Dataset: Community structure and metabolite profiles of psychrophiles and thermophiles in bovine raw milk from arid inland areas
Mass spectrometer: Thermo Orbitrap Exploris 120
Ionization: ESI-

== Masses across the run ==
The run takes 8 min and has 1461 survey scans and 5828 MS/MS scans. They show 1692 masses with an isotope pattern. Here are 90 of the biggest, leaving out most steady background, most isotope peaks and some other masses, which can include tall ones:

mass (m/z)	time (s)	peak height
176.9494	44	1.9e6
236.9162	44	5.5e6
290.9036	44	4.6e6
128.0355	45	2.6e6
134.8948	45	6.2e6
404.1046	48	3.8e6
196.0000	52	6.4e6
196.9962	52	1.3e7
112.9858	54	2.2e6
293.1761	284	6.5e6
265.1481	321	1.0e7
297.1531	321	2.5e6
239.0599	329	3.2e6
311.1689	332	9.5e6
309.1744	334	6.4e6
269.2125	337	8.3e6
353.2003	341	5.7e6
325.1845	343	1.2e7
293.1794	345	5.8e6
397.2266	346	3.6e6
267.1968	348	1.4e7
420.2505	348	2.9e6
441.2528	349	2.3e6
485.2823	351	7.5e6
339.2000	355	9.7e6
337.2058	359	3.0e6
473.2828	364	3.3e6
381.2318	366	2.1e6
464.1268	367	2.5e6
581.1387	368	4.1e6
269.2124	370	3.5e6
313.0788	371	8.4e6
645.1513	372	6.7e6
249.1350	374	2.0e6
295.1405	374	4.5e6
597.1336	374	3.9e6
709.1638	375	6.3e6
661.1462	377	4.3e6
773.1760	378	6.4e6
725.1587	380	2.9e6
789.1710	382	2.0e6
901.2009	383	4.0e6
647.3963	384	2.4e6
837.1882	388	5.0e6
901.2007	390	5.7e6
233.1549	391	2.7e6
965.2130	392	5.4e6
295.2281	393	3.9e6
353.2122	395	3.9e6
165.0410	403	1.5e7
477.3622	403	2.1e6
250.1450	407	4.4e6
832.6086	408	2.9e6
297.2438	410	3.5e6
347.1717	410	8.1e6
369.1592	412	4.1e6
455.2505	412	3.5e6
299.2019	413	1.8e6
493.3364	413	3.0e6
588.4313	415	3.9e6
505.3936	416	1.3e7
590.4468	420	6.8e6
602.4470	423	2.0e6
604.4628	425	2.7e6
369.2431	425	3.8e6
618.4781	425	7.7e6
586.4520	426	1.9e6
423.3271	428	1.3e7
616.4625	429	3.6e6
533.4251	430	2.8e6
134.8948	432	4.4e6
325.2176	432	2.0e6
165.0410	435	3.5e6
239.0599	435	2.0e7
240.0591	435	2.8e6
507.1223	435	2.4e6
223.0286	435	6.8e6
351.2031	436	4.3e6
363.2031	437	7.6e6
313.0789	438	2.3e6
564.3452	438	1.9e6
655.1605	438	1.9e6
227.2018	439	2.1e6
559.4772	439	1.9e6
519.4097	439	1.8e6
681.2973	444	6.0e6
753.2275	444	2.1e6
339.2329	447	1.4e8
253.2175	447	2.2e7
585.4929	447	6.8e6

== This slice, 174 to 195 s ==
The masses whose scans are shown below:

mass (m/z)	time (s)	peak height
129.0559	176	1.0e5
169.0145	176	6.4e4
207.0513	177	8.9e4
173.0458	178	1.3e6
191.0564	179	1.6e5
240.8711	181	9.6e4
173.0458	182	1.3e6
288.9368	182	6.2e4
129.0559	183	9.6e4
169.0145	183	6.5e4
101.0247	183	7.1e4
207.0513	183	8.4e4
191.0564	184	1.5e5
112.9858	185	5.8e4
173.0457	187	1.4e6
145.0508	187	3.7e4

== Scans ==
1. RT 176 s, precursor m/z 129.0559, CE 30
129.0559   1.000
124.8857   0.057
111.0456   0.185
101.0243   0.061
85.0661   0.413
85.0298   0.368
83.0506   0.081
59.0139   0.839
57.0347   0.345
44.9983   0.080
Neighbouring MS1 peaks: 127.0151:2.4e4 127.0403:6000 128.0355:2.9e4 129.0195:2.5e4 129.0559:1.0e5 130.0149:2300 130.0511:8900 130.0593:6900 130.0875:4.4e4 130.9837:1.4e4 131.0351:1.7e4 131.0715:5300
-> Ion formula C6H9O3-; adduct and structure open. (p = 1.00).
Peak assignments: 44.9983 CHO2- (C5H8O lost); 57.0347 C3H5O- (C3H4O2 lost); 59.0139 C2H3O2- (C4H6O lost); 83.0506 C5H7O- (CH2O2 lost); 85.0298 C4H5O2- (C2H4O lost); 85.0661 C5H9O- (CO2 lost); 101.0243 C4H5O3- (C2H4 lost); 111.0456 C6H7O2- (H2O lost); 129.0559 precursor

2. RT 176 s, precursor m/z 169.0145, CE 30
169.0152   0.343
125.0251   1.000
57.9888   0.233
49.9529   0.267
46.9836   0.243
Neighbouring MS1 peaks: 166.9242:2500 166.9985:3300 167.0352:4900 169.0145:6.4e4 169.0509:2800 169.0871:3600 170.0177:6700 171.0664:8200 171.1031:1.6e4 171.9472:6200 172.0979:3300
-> C7H5O5-; most likely C7H6O5 as [M-H]-. No structure assigned. (p = 0.95).
Peak assignments: 125.0251 C6H5O3- (CO2 lost); 169.0152 precursor

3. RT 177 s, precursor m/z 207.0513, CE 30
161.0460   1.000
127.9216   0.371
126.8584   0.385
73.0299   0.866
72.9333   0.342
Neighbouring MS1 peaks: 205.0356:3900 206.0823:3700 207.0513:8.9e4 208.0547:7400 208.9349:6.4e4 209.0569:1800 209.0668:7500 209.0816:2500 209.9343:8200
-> Ion formula C7H11O7-; adduct and structure open. (p = 1.00).
Peak assignments: 73.0299 C3H5O2- (C4H6O5 lost); 161.0460 C6H9O5- (CH2O2 lost)

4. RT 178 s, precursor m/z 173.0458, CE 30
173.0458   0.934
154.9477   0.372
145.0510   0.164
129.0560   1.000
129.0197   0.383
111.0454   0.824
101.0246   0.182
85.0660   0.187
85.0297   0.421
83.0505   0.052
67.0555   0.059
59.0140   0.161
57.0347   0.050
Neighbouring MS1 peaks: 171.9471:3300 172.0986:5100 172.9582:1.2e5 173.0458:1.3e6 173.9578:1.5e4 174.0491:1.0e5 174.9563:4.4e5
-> Ion formula C7H9O5-; adduct and structure open. (p = 1.00).
Peak assignments: 57.0347 C3H5O- (C4H4O4 lost); 59.0140 C2H3O2- (C5H6O3 lost); 67.0555 C5H7- (C2H2O5 lost); 83.0505 C5H7O- (C2H2O4 lost); 85.0297 C4H5O2- (C3H4O3 lost); 85.0660 C5H9O- (C2O4 lost); 101.0246 C4H5O3- (C3H4O2 lost); 111.0454 C6H7O2- (CH2O3 lost); 129.0197 C5H5O4- (C2H4O lost); 129.0560 C6H9O3- (CO2 lost); 145.0510 C6H9O4- (CO lost); 173.0458 precursor

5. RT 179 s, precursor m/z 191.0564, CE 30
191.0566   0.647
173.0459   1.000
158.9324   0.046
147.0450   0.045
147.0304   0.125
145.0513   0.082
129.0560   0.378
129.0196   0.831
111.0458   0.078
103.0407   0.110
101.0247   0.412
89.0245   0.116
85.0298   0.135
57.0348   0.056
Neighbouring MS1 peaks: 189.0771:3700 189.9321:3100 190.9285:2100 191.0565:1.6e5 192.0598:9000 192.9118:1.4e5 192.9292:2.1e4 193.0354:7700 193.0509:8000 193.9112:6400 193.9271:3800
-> Ion formula C7H11O6-; adduct and structure open. (p = 1.00).
Peak assignments: 57.0348 C3H5O- (C4H6O5 lost); 85.0298 C4H5O2- (C3H6O4 lost); 89.0245 C3H5O3- (C4H6O3 lost); 101.0247 C4H5O3- (C3H6O3 lost); 103.0407 C4H7O3- (C3H4O3 lost); 111.0458 C6H7O2- (CH4O4 lost); 129.0196 C5H5O4- (C2H6O2 lost); 129.0560 C6H9O3- (CH2O3 lost); 145.0513 C6H9O4- (CH2O2 lost); 147.0304 C5H7O5- (C2H4O lost); 173.0459 C7H9O5- (H2O lost); 191.0566 precursor

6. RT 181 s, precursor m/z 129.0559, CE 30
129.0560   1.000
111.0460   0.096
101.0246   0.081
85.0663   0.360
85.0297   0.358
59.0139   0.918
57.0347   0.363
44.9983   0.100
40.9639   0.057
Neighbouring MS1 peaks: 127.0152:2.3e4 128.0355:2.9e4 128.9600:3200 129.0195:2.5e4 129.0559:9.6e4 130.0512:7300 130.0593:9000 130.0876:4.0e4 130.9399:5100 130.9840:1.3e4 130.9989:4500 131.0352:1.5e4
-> Ion formula C6H9O3-; adduct and structure open. (p = 1.00).
Peak assignments: 44.9983 CHO2- (C5H8O lost); 57.0347 C3H5O- (C3H4O2 lost); 59.0139 C2H3O2- (C4H6O lost); 85.0297 C4H5O2- (C2H4O lost); 85.0663 C5H9O- (CO2 lost); 101.0246 C4H5O3- (C2H4 lost); 111.0460 C6H7O2- (H2O lost); 129.0560 precursor

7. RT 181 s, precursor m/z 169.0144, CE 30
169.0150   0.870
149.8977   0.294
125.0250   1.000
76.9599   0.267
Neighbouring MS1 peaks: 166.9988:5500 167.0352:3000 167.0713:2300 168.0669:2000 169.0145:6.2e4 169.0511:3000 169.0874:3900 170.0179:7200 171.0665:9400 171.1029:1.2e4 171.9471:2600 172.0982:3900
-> Ion formula C7H5O5-; adduct and structure open. (p = 1.00).
Peak assignments: 125.0250 C6H5O3- (CO2 lost); 169.0150 precursor

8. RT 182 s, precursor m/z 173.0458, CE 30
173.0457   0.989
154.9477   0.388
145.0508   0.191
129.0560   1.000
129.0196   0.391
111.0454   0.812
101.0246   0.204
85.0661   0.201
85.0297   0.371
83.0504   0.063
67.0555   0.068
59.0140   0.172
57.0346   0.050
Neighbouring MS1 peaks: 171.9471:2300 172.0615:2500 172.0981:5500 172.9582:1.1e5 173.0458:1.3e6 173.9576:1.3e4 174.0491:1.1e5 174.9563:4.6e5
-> Ion formula C7H9O5-; adduct and structure open. (p = 1.00).
Peak assignments: 57.0346 C3H5O- (C4H4O4 lost); 59.0140 C2H3O2- (C5H6O3 lost); 67.0555 C5H7- (C2H2O5 lost); 83.0504 C5H7O- (C2H2O4 lost); 85.0297 C4H5O2- (C3H4O3 lost); 85.0661 C5H9O- (C2O4 lost); 101.0246 C4H5O3- (C3H4O2 lost); 111.0454 C6H7O2- (CH2O3 lost); 129.0196 C5H5O4- (C2H4O lost); 129.0560 C6H9O3- (CO2 lost); 145.0508 C6H9O4- (CO lost); 173.0457 precursor

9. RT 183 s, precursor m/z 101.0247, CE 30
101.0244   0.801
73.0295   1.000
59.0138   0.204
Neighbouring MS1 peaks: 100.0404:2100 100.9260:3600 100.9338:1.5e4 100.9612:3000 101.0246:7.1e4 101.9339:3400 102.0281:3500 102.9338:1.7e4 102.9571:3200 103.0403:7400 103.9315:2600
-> Ion formula C4H5O3-; adduct and structure open. (p = 1.00).
Peak assignments: 59.0138 C2H3O2- (C2H2O lost); 73.0295 C3H5O2- (CO lost); 101.0244 precursor

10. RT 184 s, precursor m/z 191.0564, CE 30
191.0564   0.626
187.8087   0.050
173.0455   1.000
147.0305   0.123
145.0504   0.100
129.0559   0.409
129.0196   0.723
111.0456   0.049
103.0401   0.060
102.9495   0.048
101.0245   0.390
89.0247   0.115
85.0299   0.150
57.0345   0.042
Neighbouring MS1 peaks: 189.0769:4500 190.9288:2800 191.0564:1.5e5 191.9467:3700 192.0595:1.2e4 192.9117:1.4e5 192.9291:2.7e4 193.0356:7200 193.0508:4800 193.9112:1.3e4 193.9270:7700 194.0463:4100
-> Ion formula C7H11O6-; adduct and structure open. (p = 1.00).
Peak assignments: 57.0345 C3H5O- (C4H6O5 lost); 85.0299 C4H5O2- (C3H6O4 lost); 89.0247 C3H5O3- (C4H6O3 lost); 101.0245 C4H5O3- (C3H6O3 lost); 103.0401 C4H7O3- (C3H4O3 lost); 111.0456 C6H7O2- (CH4O4 lost); 129.0196 C5H5O4- (C2H6O2 lost); 129.0559 C6H9O3- (CH2O3 lost); 145.0504 C6H9O4- (CH2O2 lost); 147.0305 C5H7O5- (C2H4O lost); 173.0455 C7H9O5- (H2O lost); 191.0564 precursor

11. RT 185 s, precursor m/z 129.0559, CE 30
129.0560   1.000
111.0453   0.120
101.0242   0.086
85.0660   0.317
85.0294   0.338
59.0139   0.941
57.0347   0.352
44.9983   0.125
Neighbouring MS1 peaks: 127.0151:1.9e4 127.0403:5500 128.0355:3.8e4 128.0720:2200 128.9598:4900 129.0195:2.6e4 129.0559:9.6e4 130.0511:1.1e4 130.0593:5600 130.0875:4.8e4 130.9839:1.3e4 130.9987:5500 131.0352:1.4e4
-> Ion formula C6H9O3-; adduct and structure open. (p = 1.00).
Peak assignments: 44.9983 CHO2- (C5H8O lost); 57.0347 C3H5O- (C3H4O2 lost); 59.0139 C2H3O2- (C4H6O lost); 85.0294 C4H5O2- (C2H4O lost); 85.0660 C5H9O- (CO2 lost); 101.0242 C4H5O3- (C2H4 lost); 111.0453 C6H7O2- (H2O lost); 129.0560 precursor

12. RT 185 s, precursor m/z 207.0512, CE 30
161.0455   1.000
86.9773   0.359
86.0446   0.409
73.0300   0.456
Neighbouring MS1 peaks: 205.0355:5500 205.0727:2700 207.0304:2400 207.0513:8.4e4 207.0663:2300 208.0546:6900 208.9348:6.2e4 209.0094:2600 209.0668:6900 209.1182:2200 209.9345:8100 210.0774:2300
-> Ion formula C7H11O7-; adduct and structure open. (p = 1.00).
Peak assignments: 73.0300 C3H5O2- (C4H6O5 lost); 161.0455 C6H9O5- (CH2O2 lost)

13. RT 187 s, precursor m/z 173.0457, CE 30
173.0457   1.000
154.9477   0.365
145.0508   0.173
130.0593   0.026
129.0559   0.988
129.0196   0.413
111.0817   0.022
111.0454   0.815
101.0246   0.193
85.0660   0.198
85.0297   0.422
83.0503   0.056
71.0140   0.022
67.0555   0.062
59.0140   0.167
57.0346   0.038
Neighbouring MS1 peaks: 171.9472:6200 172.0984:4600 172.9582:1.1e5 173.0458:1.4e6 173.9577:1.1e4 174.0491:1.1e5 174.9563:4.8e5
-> Ion formula C7H9O5-; adduct and structure open. (p = 1.00).
Peak assignments: 59.0140 C2H3O2- (C5H6O3 lost); 67.0555 C5H7- (C2H2O5 lost); 83.0503 C5H7O- (C2H2O4 lost); 85.0297 C4H5O2- (C3H4O3 lost); 85.0660 C5H9O- (C2O4 lost); 101.0246 C4H5O3- (C3H4O2 lost); 111.0454 C6H7O2- (CH2O3 lost); 129.0196 C5H5O4- (C2H4O lost); 129.0559 C6H9O3- (CO2 lost); 145.0508 C6H9O4- (CO lost); 173.0457 precursor

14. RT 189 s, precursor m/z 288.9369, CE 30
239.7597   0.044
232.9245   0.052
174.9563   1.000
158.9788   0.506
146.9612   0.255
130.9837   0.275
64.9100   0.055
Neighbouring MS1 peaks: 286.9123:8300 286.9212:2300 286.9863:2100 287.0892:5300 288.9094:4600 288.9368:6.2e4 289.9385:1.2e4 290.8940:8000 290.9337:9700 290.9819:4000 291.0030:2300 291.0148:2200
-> Reads as inorganic or metal-containing ion. (p = 0.80)

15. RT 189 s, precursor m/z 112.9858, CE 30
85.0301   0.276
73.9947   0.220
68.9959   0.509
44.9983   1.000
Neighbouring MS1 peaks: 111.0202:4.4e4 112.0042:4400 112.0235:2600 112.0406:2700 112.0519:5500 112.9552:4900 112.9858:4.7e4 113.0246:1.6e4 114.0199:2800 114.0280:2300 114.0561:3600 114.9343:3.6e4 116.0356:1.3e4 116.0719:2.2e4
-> Ion formula C2F3O2-; adduct and structure open. Some main peaks are unassigned, so the spectrum may be mixed.

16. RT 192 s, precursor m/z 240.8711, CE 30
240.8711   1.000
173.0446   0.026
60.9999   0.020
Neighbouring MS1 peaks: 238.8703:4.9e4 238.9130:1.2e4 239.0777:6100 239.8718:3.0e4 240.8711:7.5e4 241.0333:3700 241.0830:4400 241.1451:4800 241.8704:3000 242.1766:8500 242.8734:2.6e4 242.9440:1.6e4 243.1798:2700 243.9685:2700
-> Reads as inorganic or metal-containing ion. This scan alone may not settle the call. (p = 0.78)

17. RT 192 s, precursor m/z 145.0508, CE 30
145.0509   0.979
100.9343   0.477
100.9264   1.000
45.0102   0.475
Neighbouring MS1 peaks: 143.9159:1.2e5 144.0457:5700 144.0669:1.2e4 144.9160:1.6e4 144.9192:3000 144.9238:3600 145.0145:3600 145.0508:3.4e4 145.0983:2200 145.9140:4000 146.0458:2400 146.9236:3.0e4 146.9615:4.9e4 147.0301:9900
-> Ion formula C6H9O4-; adduct and structure open. Some main peaks are unassigned, so the spectrum may be mixed.

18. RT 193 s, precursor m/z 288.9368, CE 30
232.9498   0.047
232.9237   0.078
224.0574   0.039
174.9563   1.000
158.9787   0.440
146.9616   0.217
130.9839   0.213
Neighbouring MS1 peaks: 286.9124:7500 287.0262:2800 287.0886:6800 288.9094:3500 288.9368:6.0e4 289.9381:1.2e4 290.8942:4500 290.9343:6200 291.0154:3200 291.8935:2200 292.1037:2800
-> Reads as inorganic or metal-containing ion. (p = 0.80)

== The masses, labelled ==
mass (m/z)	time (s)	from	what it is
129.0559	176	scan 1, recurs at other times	C6H9O3- (perhaps background, or a peak's tail)
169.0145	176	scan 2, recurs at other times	probably C7H6O5 [M-H]- (perhaps background, or a peak's tail)
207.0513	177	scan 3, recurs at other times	C7H11O7- (perhaps background, or a peak's tail)
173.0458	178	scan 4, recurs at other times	C7H9O5- (perhaps background, or a peak's tail)
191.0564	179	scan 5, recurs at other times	C7H11O6- (perhaps background, or a peak's tail)
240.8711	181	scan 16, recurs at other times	probably an inorganic or metal-containing ion (perhaps background, or a peak's tail)
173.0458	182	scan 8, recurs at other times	C7H9O5- (perhaps background, or a peak's tail)
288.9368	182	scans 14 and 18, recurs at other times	probably an inorganic or metal-containing ion (perhaps background, or a peak's tail)
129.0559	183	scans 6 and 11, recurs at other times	C6H9O3- (perhaps background, or a peak's tail)
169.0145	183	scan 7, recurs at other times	C7H5O5- (perhaps background, or a peak's tail)
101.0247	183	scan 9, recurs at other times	C4H5O3- (perhaps background, or a peak's tail)
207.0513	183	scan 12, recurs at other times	C7H11O7- (perhaps background, or a peak's tail)
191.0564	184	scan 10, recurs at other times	C7H11O6- (perhaps background, or a peak's tail)
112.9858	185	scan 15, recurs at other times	probably C2F3O2- (the spectrum may be mixed) (perhaps background, or a peak's tail)
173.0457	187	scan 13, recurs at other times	C7H9O5- (perhaps background, or a peak's tail)
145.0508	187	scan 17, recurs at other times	probably C6H9O4- (the spectrum may be mixed) (perhaps background, or a peak's tail)